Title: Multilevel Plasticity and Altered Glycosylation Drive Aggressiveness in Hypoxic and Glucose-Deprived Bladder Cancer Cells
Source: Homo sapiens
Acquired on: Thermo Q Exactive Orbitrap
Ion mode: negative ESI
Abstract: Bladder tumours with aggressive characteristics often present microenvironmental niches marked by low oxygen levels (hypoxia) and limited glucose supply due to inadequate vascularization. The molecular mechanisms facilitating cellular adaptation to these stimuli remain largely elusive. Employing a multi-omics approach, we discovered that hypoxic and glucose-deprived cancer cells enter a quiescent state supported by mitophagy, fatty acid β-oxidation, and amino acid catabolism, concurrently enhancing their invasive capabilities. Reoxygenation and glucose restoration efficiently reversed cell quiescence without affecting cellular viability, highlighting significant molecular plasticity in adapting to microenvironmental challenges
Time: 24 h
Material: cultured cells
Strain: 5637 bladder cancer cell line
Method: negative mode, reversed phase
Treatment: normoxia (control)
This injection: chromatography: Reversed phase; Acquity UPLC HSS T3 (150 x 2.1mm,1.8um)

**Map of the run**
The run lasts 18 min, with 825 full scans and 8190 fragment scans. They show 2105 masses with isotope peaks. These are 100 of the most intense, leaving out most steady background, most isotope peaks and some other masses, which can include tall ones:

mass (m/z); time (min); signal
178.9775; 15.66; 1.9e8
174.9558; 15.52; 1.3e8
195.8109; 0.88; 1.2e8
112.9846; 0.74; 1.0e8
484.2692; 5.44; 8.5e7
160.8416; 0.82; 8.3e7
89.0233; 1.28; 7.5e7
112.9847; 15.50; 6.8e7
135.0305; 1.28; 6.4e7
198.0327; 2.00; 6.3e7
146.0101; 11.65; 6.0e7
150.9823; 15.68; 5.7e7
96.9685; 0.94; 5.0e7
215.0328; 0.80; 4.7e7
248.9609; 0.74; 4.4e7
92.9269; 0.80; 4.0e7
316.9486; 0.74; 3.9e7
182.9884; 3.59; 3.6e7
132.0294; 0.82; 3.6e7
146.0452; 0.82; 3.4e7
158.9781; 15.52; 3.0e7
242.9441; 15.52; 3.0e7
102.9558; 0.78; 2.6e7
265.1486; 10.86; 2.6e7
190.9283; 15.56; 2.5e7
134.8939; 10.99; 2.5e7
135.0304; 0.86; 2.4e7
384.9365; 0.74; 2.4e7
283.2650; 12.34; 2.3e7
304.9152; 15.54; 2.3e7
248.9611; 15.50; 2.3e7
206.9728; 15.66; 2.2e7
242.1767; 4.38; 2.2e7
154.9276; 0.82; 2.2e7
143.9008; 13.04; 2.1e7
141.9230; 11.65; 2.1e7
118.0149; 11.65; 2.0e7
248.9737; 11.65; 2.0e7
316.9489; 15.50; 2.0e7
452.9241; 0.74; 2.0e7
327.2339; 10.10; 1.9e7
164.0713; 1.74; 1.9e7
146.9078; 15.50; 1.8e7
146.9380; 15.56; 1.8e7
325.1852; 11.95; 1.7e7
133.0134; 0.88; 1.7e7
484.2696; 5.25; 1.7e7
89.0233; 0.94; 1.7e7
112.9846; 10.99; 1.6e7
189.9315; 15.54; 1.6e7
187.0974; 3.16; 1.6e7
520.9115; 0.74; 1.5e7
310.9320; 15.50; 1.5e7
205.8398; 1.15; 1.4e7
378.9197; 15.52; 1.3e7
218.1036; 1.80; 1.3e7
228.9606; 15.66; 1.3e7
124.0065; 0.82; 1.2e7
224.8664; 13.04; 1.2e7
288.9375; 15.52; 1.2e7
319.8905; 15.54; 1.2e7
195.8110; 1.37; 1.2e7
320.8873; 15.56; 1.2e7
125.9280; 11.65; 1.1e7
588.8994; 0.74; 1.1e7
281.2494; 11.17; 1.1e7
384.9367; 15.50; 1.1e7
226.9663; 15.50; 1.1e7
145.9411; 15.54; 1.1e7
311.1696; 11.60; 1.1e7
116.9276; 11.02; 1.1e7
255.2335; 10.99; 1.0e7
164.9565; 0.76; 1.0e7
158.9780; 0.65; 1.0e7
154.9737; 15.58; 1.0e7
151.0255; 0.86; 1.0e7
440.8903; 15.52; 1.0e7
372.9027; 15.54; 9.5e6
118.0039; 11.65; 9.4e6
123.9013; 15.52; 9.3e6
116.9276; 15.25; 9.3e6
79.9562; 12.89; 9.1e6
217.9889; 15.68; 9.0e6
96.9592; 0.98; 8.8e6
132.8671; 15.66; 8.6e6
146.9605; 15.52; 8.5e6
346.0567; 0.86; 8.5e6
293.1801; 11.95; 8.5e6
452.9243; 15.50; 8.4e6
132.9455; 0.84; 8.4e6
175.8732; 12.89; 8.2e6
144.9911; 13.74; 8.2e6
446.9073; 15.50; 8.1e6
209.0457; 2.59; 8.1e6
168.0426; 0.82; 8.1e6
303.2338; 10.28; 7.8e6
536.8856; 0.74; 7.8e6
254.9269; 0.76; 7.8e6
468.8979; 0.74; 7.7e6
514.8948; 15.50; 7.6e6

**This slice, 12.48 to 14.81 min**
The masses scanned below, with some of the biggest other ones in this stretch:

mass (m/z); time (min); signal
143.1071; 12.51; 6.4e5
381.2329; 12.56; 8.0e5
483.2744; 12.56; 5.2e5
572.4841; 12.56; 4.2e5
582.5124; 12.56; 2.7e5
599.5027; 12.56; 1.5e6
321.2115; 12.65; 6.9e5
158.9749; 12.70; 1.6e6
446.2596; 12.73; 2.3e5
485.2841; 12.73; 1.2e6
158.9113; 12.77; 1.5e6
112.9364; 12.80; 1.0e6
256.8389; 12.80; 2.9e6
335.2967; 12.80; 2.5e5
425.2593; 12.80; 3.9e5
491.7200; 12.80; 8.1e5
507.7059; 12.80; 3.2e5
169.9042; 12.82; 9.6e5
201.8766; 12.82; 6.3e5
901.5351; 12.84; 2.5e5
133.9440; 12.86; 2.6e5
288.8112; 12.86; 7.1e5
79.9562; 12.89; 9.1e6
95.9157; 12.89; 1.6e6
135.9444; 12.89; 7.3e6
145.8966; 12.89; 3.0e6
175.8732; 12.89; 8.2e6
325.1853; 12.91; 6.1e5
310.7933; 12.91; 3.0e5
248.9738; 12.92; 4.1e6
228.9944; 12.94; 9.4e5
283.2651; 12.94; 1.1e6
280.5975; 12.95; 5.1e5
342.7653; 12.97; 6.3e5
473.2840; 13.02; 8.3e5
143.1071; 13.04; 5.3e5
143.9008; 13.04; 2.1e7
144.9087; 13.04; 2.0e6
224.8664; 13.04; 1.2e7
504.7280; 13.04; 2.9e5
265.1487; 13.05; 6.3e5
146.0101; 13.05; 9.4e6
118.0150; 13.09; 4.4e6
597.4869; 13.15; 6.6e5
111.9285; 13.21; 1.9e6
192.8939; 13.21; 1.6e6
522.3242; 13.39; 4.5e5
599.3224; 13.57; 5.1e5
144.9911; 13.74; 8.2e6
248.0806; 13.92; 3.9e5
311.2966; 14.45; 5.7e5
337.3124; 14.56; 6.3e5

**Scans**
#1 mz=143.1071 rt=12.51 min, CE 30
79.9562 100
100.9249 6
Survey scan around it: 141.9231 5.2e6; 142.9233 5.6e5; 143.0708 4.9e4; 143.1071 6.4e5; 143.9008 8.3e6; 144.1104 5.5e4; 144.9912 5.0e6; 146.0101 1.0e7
Reads as inorganic or metal-containing ion. The spectrum may be mixed.

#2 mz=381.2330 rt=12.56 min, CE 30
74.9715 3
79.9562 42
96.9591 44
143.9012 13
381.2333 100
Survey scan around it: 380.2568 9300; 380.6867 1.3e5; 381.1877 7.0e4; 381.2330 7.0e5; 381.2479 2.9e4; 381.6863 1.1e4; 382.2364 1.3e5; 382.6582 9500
Ion formula C18H37O6S-; adduct and structure open. A better scan would help confirm this.

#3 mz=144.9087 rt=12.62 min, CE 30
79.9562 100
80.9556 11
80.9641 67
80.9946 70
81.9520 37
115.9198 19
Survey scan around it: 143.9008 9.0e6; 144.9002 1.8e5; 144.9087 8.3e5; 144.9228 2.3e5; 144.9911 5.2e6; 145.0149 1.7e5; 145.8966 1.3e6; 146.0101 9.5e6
Reads as inorganic or metal-containing ion. The spectrum may be mixed.

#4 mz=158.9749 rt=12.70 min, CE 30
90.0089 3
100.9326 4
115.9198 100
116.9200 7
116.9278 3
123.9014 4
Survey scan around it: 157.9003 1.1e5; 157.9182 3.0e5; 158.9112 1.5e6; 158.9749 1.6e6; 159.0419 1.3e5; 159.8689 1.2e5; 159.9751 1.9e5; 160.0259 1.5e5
Reads as inorganic or metal-containing ion. The spectrum may be mixed.

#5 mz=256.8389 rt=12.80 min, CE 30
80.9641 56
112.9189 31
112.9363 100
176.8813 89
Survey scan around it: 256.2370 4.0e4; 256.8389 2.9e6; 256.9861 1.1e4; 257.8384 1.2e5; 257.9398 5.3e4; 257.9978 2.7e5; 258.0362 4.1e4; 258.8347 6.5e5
Reads as inorganic or metal-containing ion.

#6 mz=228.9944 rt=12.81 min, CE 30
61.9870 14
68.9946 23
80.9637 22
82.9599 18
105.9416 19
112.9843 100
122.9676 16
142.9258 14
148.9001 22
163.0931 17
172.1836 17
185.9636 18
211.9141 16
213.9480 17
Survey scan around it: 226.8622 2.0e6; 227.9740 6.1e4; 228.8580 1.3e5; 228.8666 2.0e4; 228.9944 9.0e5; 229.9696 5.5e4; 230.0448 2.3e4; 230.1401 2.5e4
Reads as inorganic or metal-containing ion.

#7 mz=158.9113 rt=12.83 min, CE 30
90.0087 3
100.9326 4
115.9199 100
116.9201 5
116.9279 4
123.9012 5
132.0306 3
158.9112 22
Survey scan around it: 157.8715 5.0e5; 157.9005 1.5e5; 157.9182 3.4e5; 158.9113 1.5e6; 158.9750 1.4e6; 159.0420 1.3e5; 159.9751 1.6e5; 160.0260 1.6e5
Reads as inorganic or metal-containing ion. The spectrum may be mixed.

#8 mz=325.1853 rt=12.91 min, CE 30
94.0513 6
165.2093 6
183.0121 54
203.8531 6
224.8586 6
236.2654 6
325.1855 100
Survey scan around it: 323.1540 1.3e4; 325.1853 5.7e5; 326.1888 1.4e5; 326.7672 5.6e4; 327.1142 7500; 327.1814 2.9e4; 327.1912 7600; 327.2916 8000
Ion C18H29O3S-, likely [M-H]- of C18H30O3S; structure open. Likely class: Benzene and substituted derivatives. A better scan would help confirm this.
Possible structures for C18H30O3S [M-H]- (probability):
- Dodecylbenzenesulfonic acid, CCCCCCCCCCCCc1ccc(S(=O)(=O)O)cc1 0.23
- 4-dodecan-3-ylbenzenesulfonic acid, CCCCCCCCCC(CC)c1ccc(S(=O)(=O)O)cc1 0.04
- 2-dodecylbenzenesulfonic acid, CCCCCCCCCCCCc1ccccc1S(=O)(=O)O 0.04
- something else 0.69
Annotated peaks:
- 183.0121 C8H7O3S-
- 325.1855 C18H29O3S- (precursor)

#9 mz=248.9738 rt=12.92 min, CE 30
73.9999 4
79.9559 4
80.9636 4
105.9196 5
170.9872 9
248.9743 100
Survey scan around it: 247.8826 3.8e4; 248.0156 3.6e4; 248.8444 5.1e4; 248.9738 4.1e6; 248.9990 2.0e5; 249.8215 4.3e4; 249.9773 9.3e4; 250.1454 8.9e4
Reads as inorganic or metal-containing ion.

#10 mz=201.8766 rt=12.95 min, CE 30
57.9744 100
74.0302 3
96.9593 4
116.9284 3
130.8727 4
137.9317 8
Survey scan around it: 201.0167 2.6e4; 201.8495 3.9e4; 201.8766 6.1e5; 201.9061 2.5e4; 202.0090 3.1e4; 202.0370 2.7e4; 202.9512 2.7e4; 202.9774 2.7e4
Reads as inorganic or metal-containing ion. A better scan would help confirm this.

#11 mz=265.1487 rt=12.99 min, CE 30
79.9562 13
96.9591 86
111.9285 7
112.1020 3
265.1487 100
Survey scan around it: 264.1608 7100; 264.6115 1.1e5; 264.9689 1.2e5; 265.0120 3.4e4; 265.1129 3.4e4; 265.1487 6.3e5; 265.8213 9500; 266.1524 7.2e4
Ion formula C12H25O4S-; adduct and structure open. A better scan would help confirm this.

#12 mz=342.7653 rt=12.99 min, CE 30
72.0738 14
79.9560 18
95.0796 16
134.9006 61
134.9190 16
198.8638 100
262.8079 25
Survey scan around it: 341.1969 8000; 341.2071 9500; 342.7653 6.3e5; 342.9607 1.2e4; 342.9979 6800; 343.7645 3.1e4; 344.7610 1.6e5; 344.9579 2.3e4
Reads as inorganic or metal-containing ion.

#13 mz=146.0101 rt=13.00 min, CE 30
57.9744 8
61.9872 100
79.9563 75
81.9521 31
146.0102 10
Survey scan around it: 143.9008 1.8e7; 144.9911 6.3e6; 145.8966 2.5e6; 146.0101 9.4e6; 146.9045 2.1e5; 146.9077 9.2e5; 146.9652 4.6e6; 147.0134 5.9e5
Reads as inorganic or metal-containing ion.

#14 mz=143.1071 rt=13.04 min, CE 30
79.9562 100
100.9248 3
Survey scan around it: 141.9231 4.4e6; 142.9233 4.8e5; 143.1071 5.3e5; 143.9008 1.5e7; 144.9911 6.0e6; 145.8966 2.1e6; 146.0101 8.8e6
Reads as inorganic or metal-containing ion. The spectrum may be mixed.

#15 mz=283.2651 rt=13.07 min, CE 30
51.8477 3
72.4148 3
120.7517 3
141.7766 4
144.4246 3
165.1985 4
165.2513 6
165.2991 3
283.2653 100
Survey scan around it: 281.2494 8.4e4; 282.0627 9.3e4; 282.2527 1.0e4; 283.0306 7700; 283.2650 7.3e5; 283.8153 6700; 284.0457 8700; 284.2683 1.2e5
Ion formula C18H35O2-; adduct and structure open. A better scan would help confirm this.

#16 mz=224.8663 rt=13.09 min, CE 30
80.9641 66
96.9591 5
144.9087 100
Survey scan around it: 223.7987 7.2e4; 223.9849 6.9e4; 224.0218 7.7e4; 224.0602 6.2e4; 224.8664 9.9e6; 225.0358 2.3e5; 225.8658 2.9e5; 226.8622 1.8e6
Reads as inorganic or metal-containing ion.

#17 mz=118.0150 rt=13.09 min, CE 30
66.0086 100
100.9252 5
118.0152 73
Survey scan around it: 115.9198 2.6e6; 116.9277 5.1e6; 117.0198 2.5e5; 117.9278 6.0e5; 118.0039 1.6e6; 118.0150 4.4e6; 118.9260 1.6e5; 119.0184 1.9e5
Ion formula C3H4NO4-; adduct and structure open. A better scan would help confirm this.

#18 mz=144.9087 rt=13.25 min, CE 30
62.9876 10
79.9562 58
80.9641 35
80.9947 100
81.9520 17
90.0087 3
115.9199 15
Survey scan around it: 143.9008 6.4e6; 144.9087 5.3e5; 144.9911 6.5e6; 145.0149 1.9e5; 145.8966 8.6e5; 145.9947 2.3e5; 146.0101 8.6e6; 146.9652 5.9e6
Reads as inorganic or metal-containing ion. The spectrum may be mixed.

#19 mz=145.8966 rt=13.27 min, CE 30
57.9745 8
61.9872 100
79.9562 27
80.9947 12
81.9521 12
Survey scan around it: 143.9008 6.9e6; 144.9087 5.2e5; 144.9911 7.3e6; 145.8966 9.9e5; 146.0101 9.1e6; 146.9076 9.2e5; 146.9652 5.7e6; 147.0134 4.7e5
Reads as inorganic or metal-containing ion. The spectrum may be mixed.

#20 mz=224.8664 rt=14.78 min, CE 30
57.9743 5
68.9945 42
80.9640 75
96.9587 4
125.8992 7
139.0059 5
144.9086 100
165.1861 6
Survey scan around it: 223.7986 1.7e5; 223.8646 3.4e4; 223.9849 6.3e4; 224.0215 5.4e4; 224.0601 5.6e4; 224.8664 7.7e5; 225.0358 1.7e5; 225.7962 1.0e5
Reads as inorganic or metal-containing ion.

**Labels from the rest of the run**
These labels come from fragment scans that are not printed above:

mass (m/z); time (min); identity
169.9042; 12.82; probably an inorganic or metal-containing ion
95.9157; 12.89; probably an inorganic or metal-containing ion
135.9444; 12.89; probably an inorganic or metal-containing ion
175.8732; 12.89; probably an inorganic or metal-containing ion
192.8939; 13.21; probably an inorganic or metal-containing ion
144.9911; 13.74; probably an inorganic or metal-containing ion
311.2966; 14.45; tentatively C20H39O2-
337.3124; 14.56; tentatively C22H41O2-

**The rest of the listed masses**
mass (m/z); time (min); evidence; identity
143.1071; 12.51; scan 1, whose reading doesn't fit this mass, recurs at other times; unlabelled (perhaps background, or a peak's tail)
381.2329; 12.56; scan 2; probably C18H37O6S-
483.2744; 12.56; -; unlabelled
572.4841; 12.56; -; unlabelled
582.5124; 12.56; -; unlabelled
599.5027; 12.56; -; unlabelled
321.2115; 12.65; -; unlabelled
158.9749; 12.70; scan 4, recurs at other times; probably an inorganic or metal-containing ion (perhaps background, or a peak's tail)
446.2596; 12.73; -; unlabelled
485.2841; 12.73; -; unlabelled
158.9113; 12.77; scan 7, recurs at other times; probably an inorganic or metal-containing ion (perhaps background, or a peak's tail)
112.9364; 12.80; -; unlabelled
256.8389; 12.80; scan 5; probably an inorganic or metal-containing ion
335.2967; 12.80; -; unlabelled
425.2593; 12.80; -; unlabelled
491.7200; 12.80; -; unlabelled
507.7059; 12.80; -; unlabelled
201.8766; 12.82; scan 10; probably an inorganic or metal-containing ion
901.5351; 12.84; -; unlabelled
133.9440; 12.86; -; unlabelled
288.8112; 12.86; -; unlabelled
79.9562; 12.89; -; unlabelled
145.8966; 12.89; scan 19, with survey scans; probably an isotope peak of 143.9008
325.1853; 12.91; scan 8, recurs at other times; probably C18H30O3S [M-H]- (perhaps background, or a peak's tail)
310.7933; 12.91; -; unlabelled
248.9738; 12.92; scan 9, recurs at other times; probably an inorganic or metal-containing ion (perhaps background, or a peak's tail)
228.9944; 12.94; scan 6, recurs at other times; probably an inorganic or metal-containing ion (perhaps background, or a peak's tail)
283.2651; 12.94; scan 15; probably C18H35O2-
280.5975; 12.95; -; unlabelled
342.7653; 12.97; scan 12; probably an inorganic or metal-containing ion
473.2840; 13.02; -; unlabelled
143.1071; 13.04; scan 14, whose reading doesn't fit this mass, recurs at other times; unlabelled (perhaps background, or a peak's tail)
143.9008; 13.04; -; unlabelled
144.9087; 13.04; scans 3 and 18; probably an inorganic or metal-containing ion
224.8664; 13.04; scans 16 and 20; probably an inorganic or metal-containing ion
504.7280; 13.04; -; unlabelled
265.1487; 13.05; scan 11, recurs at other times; probably C12H25O4S- (perhaps background, or a peak's tail)
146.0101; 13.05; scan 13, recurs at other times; probably an inorganic or metal-containing ion (perhaps background, or a peak's tail)
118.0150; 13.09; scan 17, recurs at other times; probably C3H4NO4- (perhaps background, or a peak's tail)
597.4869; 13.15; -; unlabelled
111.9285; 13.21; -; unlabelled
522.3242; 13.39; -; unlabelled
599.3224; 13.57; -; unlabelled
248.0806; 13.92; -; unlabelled